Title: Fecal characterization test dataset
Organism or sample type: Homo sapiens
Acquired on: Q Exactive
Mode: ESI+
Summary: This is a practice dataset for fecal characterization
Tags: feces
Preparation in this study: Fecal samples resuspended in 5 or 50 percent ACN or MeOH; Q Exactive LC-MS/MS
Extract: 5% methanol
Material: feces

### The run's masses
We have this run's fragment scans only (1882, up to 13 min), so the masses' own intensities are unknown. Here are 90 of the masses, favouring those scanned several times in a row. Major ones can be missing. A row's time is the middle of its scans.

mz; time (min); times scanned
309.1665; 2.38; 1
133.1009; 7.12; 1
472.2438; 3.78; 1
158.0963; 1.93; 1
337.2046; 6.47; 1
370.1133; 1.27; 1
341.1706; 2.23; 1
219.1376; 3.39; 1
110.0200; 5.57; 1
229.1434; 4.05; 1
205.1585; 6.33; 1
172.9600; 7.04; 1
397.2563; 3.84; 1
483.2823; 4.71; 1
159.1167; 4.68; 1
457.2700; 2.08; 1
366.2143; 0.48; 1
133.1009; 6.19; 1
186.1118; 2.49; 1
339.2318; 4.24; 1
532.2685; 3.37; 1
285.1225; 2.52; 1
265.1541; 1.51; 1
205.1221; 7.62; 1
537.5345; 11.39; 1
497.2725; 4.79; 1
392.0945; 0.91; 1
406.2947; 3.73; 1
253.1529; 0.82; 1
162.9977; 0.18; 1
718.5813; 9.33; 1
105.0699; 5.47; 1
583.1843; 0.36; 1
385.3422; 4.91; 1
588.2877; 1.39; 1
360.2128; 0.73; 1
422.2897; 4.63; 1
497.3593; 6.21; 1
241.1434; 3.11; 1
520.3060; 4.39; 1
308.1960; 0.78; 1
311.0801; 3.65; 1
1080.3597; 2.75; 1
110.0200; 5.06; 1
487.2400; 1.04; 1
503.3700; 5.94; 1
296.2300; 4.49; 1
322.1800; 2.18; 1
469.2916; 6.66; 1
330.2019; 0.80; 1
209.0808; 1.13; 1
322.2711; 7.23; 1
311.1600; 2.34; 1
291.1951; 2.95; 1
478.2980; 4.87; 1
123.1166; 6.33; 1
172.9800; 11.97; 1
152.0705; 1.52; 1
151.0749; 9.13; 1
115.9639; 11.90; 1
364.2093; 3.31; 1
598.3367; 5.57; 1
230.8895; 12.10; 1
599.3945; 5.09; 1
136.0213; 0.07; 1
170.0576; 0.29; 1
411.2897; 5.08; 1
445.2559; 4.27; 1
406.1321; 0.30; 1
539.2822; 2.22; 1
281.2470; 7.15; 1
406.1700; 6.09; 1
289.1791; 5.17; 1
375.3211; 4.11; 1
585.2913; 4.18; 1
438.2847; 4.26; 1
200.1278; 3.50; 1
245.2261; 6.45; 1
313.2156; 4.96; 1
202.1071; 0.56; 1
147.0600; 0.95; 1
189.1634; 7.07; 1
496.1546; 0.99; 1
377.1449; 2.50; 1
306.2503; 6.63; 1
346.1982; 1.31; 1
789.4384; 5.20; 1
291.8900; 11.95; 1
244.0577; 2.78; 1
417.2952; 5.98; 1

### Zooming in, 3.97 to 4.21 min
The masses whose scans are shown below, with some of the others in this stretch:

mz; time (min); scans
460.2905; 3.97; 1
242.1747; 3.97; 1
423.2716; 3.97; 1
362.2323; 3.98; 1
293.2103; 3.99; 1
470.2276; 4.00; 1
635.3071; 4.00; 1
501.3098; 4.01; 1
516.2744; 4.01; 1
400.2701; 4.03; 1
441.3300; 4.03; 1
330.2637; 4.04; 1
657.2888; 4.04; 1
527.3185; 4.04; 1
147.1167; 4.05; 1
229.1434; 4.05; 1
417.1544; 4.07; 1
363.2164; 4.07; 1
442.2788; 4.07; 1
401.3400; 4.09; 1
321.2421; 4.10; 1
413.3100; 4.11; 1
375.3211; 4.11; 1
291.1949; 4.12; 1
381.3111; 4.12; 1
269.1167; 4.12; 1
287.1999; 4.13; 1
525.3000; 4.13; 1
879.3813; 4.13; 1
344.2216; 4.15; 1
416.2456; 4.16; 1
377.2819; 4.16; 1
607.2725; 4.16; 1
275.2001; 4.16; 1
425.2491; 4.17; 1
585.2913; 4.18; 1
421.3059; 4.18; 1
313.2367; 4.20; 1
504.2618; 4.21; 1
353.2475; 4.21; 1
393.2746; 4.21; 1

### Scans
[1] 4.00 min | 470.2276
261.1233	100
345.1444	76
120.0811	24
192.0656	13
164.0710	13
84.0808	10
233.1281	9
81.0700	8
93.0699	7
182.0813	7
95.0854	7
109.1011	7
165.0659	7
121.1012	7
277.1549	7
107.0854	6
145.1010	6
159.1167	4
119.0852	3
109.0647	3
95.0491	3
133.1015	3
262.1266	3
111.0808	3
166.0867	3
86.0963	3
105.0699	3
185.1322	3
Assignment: Best ion formula, uncertain: C25H32N3O6+. (p = 0.59).
Annotated peaks: m/z 81.0700 C6H9+ | m/z 84.0808 C5H10N+ | m/z 93.0699 C7H9+ | m/z 95.0854 C7H11+ | m/z 107.0854 C8H11+ | m/z 109.1011 C8H13+ | m/z 120.0811 C8H10N+ | m/z 121.1012 C9H13+ | m/z 145.1010 C11H13+ | m/z 164.0710 C9H10NO2+ | m/z 165.0659 C8H9N2O2+ | m/z 182.0813 C9H12NO3+ | m/z 192.0656 C10H10NO3+ | m/z 233.1281 C13H17N2O2+ | m/z 261.1233 C14H17N2O3+ | m/z 277.1549 C15H21N2O3+ | m/z 345.1444 C18H21N2O5+

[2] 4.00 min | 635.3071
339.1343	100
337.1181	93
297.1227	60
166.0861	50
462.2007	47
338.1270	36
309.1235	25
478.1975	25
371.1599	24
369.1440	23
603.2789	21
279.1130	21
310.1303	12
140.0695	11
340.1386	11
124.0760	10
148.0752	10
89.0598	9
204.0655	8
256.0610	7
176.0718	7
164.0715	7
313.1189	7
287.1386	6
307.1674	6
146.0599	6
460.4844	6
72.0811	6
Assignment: Ion C34H43N4O8+, likely [M+H]+ of C34H42N4O8; structure open. (p = 0.89). Likely class: Tetrapyrroles and derivatives.
Candidates for C34H42N4O8 [M+H]+, with the chance of each: CCC1=C(C)C(Cc2[nH]c(C3c4[nH]c(CC5NC(=O)C(C)=C5CCO)c(C)c4C(=O)C3C(=O)OC)c(CCC(=O)O)c2C)NC1=O (in silico) 0.12 | none of these 0.88
Annotated peaks: m/z 72.0811 C4H10N+ | m/z 124.0760 C7H10NO+ | m/z 140.0695 C5H8N4O+• | m/z 146.0599 C9H8NO+ | m/z 148.0752 C9H10NO+ | m/z 164.0715 C9H10NO2+ | m/z 166.0861 C9H12NO2+ | m/z 204.0655 C11H10NO3+ | m/z 256.0610 C14H10NO4+ | m/z 279.1130 C17H15N2O2+ | m/z 287.1386 C16H19N2O3+ | m/z 297.1227 C17H17N2O3+ | m/z 309.1235 C18H17N2O3+ | m/z 310.1303 C18H18N2O3+• | m/z 313.1189 C17H17N2O4+ | m/z 337.1181 C19H17N2O4+ | m/z 338.1270 C19H18N2O4+• | m/z 339.1343 C19H19N2O4+ | m/z 369.1440 C20H21N2O5+ | m/z 371.1599 C20H23N2O5+ | m/z 462.2007 C26H28N3O5+ | m/z 478.1975 C26H28N3O6+

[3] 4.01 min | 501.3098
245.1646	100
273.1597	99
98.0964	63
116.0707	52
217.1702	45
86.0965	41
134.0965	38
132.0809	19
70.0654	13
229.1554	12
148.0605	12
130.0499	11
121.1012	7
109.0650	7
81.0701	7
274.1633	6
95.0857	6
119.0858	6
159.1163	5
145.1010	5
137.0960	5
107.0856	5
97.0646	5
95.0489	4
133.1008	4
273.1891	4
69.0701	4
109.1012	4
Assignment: Fragments with one fitting formula: 159.1163 C12H15+, 148.0605 C5H10NO4+, 145.1010 C11H13+, 134.0965 C9H12N+, 132.0809 C9H10N+, 130.0499 C5H8NO3+, 121.1012 C9H13+, 119.0858 C9H11+, 116.0707 C5H10NO2+, 109.0650 C7H9O+, 98.0964 C6H12N+, 95.0857 C7H11+, 86.0965 C5H12N+, 81.0701 C6H9+, 70.0654 C4H8N+. Commonly read as 86.0965 (leucine or isoleucine immonium), though other structures fit. Ranked ion formulas (unconfirmed): C32H41N2O3+, score 0.12. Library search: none.

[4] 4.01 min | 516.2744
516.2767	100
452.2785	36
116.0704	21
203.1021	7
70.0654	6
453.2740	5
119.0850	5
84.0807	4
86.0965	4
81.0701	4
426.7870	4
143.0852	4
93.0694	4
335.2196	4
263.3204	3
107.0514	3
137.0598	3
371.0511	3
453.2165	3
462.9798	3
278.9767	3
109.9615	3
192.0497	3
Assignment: Best ion formula, uncertain: C27H43NNaO5S+. Another ion of the same compound would help confirm this. (p = 0.78).
Annotated peaks: m/z 70.0654 C4H8N+ | m/z 81.0701 C6H9+ | m/z 84.0807 C5H10N+ | m/z 86.0965 C5H12N+ | m/z 93.0694 C7H9+ | m/z 116.0704 C5H10NO2+ | m/z 119.0850 C9H11+ | m/z 137.0598 C8H9O2+ | m/z 143.0852 C11H11+ | m/z 335.2196 C18H32NaO4+ | m/z 452.2785 C26H39NNaO4+ (CH4OS lost) | m/z 516.2767 C27H43NNaO5S+ (precursor)

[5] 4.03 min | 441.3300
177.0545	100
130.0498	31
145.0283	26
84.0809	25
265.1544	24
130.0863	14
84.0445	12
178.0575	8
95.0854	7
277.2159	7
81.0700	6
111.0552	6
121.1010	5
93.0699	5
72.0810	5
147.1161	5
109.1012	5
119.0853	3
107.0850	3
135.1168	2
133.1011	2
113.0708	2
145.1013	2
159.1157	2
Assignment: Fragments with one fitting formula: 130.0863 C6H12NO2+, 130.0498 C5H8NO3+, 121.1010 C9H13+, 111.0552 C5H7N2O+, 95.0854 C7H11+, 93.0699 C7H9+, 84.0809 C5H10N+, 84.0445 C4H6NO+, 81.0700 C6H9+, 72.0810 C4H10N+. Commonly read as 84.0809 (lysine or pipecolate immonium), though other structures fit. No formula scored well. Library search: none.

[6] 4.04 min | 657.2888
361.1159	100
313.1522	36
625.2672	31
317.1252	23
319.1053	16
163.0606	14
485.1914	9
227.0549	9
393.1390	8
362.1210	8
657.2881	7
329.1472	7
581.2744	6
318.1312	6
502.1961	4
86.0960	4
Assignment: Appears at about the same time as scan 2, and together they fit one molecule, C34H42N4O8, as [M+H]+ there and [M+Na]+ here. That would make the ion C34H42N4NaO8+.
Candidates for C34H42N4O8 [M+Na]+, with the chance of each: CCC1=C(C)C(Cc2[nH]c(C3c4[nH]c(CC5NC(=O)C(C)=C5CCO)c(C)c4C(=O)C3C(=O)OC)c(CCC(=O)O)c2C)NC1=O (in silico) 0.16 | none of these 0.84
Annotated peaks: m/z 86.0960 C5H12N+ | m/z 227.0549 C10H11O6+ | m/z 313.1522 C16H22N2NaO3+ | m/z 319.1053 C17H16N2NaO3+ | m/z 329.1472 C16H22N2NaO4+ | m/z 361.1159 C19H18N2NaO4+ | m/z 485.1914 C25H29N2O8+ | m/z 657.2881 C34H42N4NaO8+ (precursor)

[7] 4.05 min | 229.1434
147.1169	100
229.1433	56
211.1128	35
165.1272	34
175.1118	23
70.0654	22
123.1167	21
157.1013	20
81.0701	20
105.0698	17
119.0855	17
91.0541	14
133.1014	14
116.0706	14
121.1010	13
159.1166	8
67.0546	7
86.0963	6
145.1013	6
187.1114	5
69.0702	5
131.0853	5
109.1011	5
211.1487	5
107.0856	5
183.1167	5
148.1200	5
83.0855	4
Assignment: Losses from the precursor: 3 H2O to 175.1118, CH2O2 + H2O to 165.1272. Fragments with one fitting formula: 165.1272 C11H17O+, 123.1167 C9H15+, 121.1010 C9H13+, 86.0963 C5H12N+, 81.0701 C6H9+, 70.0654 C4H8N+, 67.0546 C5H7+. Commonly read as 70.0654 (proline immonium), though other structures fit. No formula scored well. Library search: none.

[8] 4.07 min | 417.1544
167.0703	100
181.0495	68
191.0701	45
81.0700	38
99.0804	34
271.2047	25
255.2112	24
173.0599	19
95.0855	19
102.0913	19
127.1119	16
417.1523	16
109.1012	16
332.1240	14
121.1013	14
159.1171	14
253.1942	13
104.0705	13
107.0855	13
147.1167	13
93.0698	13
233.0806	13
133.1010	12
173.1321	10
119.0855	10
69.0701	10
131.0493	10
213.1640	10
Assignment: Best ion formula, uncertain: C22H25O8+. (p = 0.62).
Annotated peaks: m/z 69.0701 C5H9+ | m/z 81.0700 C6H9+ | m/z 93.0698 C7H9+ | m/z 95.0855 C7H11+ | m/z 99.0804 C6H11O+ | m/z 107.0855 C8H11+ | m/z 109.1012 C8H13+ | m/z 119.0855 C9H11+ | m/z 121.1013 C9H13+ | m/z 127.1119 C8H15O+ | m/z 131.0493 C9H7O+ | m/z 133.1010 C10H13+ | m/z 147.1167 C11H15+ | m/z 159.1171 C12H15+ | m/z 167.0703 C9H11O3+ | m/z 173.0599 C11H9O2+ | m/z 173.1321 C13H17+ | m/z 181.0495 C9H9O4+ | m/z 191.0701 C11H11O3+ | m/z 213.1640 C16H21+ | m/z 233.0806 C13H13O4+ | m/z 417.1523 C22H25O8+ (precursor)

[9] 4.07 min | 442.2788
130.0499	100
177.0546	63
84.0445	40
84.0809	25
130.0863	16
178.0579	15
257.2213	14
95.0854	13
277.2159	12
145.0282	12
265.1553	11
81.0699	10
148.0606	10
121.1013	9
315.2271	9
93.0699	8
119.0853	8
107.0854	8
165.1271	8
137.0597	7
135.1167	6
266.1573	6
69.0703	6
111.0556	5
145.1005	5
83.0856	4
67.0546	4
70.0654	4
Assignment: Best ion formula, uncertain: C23H40NO7+. (p = 0.56).
Annotated peaks: m/z 69.0703 C5H9+ | m/z 81.0699 C6H9+ | m/z 84.0445 C4H6NO+ | m/z 84.0809 C5H10N+ | m/z 93.0699 C7H9+ | m/z 95.0854 C7H11+ | m/z 107.0854 C8H11+ | m/z 119.0853 C9H11+ | m/z 121.1013 C9H13+ | m/z 130.0499 C5H8NO3+ | m/z 130.0863 C6H12NO2+ | m/z 135.1167 C10H15+ | m/z 137.0597 C8H9O2+ | m/z 145.0282 C9H5O2+ | m/z 145.1005 C11H13+ | m/z 148.0606 C5H10NO4+ | m/z 165.1271 C11H17O+ | m/z 177.0546 C10H9O3+ | m/z 277.2159 C18H29O2+

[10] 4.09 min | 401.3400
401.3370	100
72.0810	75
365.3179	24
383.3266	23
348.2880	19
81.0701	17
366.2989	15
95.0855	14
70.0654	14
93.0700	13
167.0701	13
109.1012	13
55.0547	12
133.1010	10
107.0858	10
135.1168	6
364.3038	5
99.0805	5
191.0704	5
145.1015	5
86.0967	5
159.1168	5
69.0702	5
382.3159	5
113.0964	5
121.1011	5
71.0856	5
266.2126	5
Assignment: Fragments with one fitting formula: 159.1168 C12H15+, 145.1015 C11H13+, 135.1168 C10H15+, 133.1010 C10H13+, 121.1011 C9H13+, 113.0964 C7H13O+, 109.1012 C8H13+, 107.0858 C8H11+, 99.0805 C6H11O+, 95.0855 C7H11+, 93.0700 C7H9+, 86.0967 C5H12N+, 81.0701 C6H9+, 72.0810 C4H10N+, 71.0856 C5H11+, 70.0654 C4H8N+, 69.0702 C5H9+, 55.0547 C4H7+. Commonly read as 70.0654 (proline immonium), though other structures fit. No formula scored well. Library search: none.

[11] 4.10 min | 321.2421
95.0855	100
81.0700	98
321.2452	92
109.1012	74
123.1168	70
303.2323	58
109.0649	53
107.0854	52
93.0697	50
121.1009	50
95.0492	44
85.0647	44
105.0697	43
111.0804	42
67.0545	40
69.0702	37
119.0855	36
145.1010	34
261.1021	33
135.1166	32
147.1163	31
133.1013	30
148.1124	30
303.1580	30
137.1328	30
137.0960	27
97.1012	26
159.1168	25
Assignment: Losses from the precursor: H2O to 303.2323. Fragments with one fitting formula: 159.1168 C12H15+, 147.1163 C11H15+, 145.1010 C11H13+, 137.1328 C10H17+, 137.0960 C9H13O+, 135.1166 C10H15+, 133.1013 C10H13+, 123.1168 C9H15+, 121.1009 C9H13+, 119.0855 C9H11+, 111.0804 C7H11O+, 109.1012 C8H13+, 109.0649 C7H9O+, 107.0854 C8H11+, 105.0697 C8H9+, 97.1012 C7H13+, 95.0855 C7H11+, 95.0492 C6H7O+, 93.0697 C7H9+, 85.0647 C5H9O+, 81.0700 C6H9+, 69.0702 C5H9+, 67.0545 C5H7+. No formula scored well. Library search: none.

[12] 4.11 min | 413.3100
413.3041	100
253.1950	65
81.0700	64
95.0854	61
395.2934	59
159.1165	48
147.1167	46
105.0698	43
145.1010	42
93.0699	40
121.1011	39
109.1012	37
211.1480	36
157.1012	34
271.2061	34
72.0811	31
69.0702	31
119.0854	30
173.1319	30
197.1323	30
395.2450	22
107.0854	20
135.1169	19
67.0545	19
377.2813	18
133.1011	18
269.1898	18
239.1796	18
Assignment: Fragments with one fitting formula: 173.1319 C13H17+, 159.1165 C12H15+, 157.1012 C12H13+, 147.1167 C11H15+, 145.1010 C11H13+, 135.1169 C10H15+, 133.1011 C10H13+, 121.1011 C9H13+, 119.0854 C9H11+, 109.1012 C8H13+, 107.0854 C8H11+, 105.0698 C8H9+, 95.0854 C7H11+, 93.0699 C7H9+, 81.0700 C6H9+, 72.0811 C4H10N+, 69.0702 C5H9+, 67.0545 C5H7+. No formula scored well. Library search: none.

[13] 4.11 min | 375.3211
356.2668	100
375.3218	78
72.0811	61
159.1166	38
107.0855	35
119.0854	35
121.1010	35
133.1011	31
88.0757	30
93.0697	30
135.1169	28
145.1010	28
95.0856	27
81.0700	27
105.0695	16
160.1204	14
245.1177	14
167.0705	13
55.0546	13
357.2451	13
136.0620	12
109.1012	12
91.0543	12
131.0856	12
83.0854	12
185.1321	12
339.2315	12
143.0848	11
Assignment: Ion C20H43N2O4+, likely [M+H]+ of C20H42N2O4; structure open. (p = 0.78).
Candidates for C20H42N2O4 [M+H]+, with the chance of each: NCCCCNC(=O)CCCCCCCC(O)C(O)CCCCCCO (in silico) 0.17 | none of these 0.83
Annotated peaks: m/z 55.0546 C4H7+ | m/z 72.0811 C4H10N+ | m/z 81.0700 C6H9+ | m/z 83.0854 C6H11+ | m/z 88.0757 C4H10NO+ | m/z 91.0543 C7H7+ | m/z 93.0697 C7H9+ | m/z 95.0856 C7H11+ | m/z 105.0695 C8H9+ | m/z 107.0855 C8H11+ | m/z 109.1012 C8H13+ | m/z 119.0854 C9H11+ | m/z 121.1010 C9H13+ | m/z 131.0856 C10H11+ | m/z 133.1011 C10H13+ | m/z 135.1169 C10H15+ | m/z 143.0848 C11H11+ | m/z 145.1010 C11H13+ | m/z 159.1166 C12H15+ | m/z 167.0705 C9H11O3+ | m/z 185.1321 C14H17+ | m/z 375.3218 C20H43N2O4+ (precursor)

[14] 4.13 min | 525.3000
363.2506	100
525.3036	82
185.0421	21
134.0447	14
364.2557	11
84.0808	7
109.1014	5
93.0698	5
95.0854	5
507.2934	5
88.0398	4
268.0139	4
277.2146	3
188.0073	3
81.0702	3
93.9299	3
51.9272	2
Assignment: Fragments with one fitting formula: 109.1014 C8H13+, 93.0698 C7H9+, 84.0808 C5H10N+. No formula scored well. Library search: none.

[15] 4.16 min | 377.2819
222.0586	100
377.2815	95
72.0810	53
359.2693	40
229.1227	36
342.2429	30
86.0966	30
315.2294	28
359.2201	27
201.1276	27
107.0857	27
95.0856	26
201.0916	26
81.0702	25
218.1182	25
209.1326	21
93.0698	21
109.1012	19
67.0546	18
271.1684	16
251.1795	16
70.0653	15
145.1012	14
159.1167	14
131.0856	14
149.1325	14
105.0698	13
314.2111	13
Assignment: Fragments with one fitting formula: 159.1167 C12H15+, 149.1325 C11H17+, 145.1012 C11H13+, 131.0856 C10H11+, 109.1012 C8H13+, 107.0857 C8H11+, 105.0698 C8H9+, 95.0856 C7H11+, 93.0698 C7H9+, 86.0966 C5H12N+, 81.0702 C6H9+, 72.0810 C4H10N+, 70.0653 C4H8N+, 67.0546 C5H7+. Commonly read as 86.0966 (leucine or isoleucine immonium), though other structures fit. No formula scored well. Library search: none.

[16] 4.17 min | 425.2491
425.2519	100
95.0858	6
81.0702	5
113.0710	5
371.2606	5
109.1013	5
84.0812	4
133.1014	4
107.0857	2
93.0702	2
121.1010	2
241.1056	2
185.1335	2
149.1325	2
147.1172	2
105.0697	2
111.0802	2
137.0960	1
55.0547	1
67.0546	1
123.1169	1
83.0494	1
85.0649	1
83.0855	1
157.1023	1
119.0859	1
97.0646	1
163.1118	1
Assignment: Fragments with one fitting formula: 163.1118 C11H15O+, 149.1325 C11H17+, 147.1172 C11H15+, 137.0960 C9H13O+, 133.1014 C10H13+, 123.1169 C9H15+, 121.1010 C9H13+, 119.0859 C9H11+, 113.0710 C5H9N2O+, 111.0802 C7H11O+, 109.1013 C8H13+, 107.0857 C8H11+, 105.0697 C8H9+, 97.0646 C6H9O+, 95.0858 C7H11+, 93.0702 C7H9+, 85.0649 C5H9O+, 84.0812 C5H10N+, 83.0855 C6H11+, 83.0494 C5H7O+, 81.0702 C6H9+, 67.0546 C5H7+, 55.0547 C4H7+. Commonly read as 84.0812 (lysine or pipecolate immonium), though other structures fit. Ranked ion formulas (unconfirmed): C18H37N2O9+, score 0.20. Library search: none.

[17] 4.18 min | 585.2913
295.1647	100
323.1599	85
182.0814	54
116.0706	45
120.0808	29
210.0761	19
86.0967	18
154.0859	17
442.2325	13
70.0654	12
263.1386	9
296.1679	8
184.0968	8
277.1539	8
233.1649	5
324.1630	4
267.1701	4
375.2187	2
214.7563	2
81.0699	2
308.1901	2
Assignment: Ion C30H41N4O8+, likely [M+H]+ of C30H40N4O8; structure open. (p = 0.77).
Annotated peaks: m/z 70.0654 C4H8N+ | m/z 86.0967 C5H12N+ | m/z 116.0706 C5H10NO2+ | m/z 120.0808 C8H10N+ | m/z 154.0859 C8H12NO2+ | m/z 182.0814 C9H12NO3+ | m/z 184.0968 C9H14NO3+ | m/z 210.0761 C10H12NO4+ | m/z 233.1649 C14H21N2O+ | m/z 263.1386 C14H19N2O3+ | m/z 277.1539 C15H21N2O3+ | m/z 295.1647 C15H23N2O4+ | m/z 323.1599 C16H23N2O5+ | m/z 442.2325 C24H32N3O5+

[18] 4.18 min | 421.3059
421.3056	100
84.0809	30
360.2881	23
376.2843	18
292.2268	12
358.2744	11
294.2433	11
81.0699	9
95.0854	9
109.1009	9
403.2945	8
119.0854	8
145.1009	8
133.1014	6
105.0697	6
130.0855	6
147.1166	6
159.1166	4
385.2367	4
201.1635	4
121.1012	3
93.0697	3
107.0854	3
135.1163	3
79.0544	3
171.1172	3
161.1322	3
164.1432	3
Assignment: Best ion formula, uncertain: C24H41N2O4+. (p = 0.78).
Annotated peaks: m/z 79.0544 C6H7+ | m/z 81.0699 C6H9+ | m/z 84.0809 C5H10N+ | m/z 93.0697 C7H9+ | m/z 95.0854 C7H11+ | m/z 105.0697 C8H9+ | m/z 107.0854 C8H11+ | m/z 109.1009 C8H13+ | m/z 119.0854 C9H11+ | m/z 121.1012 C9H13+ | m/z 130.0855 C6H12NO2+ | m/z 133.1014 C10H13+ | m/z 135.1163 C10H15+ | m/z 145.1009 C11H13+ | m/z 147.1166 C11H15+ | m/z 159.1166 C12H15+ | m/z 161.1322 C12H17+ | m/z 164.1432 C11H18N+ | m/z 171.1172 C13H15+ | m/z 201.1635 C15H21+ | m/z 292.2268 C18H30NO2+ | m/z 294.2433 C18H32NO2+ | m/z 358.2744 C23H36NO2+ (CH5NO2 lost) | m/z 376.2843 C23H38NO3+ (CH3NO lost) | m/z 403.2945 C24H39N2O3+ (H2O lost) | m/z 421.3056 C24H41N2O4+ (precursor)

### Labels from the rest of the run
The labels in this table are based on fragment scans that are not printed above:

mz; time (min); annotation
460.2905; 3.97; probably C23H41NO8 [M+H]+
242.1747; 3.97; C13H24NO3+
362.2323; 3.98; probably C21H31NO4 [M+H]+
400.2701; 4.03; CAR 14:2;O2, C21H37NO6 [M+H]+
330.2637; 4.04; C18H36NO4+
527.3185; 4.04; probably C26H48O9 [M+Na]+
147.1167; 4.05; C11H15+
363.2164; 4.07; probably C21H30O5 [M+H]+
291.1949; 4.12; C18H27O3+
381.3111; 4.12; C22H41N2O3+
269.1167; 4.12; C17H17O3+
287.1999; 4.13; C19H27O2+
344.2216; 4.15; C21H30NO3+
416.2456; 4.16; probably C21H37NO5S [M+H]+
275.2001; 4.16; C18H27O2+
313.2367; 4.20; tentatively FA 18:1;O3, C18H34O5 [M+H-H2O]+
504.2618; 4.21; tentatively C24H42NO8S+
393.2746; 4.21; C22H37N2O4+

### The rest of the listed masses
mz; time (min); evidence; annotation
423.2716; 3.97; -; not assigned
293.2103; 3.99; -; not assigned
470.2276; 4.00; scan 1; tentatively C25H32N3O6+
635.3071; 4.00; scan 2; probably C34H42N4O8 [M+H]+
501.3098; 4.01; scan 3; not assigned
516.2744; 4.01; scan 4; tentatively C27H43NNaO5S+
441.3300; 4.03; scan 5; not assigned
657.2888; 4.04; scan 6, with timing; probably [M+Na]+ of the molecule that gives 635.3071 (C34H42N4O8)
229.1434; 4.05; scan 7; not assigned
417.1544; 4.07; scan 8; tentatively C22H25O8+
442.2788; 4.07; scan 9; tentatively C23H40NO7+
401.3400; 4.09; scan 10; not assigned
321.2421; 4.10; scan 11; not assigned
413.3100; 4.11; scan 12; not assigned
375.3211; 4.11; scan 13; probably C20H42N2O4 [M+H]+
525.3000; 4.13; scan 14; not assigned
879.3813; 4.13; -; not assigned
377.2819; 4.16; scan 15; not assigned
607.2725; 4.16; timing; probably [M+Na]+ of the molecule that gives 585.2913 (C30H40N4O8)
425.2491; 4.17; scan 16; not assigned
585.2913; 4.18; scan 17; probably C30H40N4O8 [M+H]+
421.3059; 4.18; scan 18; tentatively C24H41N2O4+
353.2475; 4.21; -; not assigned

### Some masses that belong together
- At 4.00 min, 2 masses probably come from one molecule, C34H42N4O8: 635.3071 [M+H]+ and 657.2888 [M+Na]+.
- At 4.18 min, 2 masses probably come from one molecule, C30H40N4O8: 585.2913 [M+H]+ and 607.2725 [M+Na]+.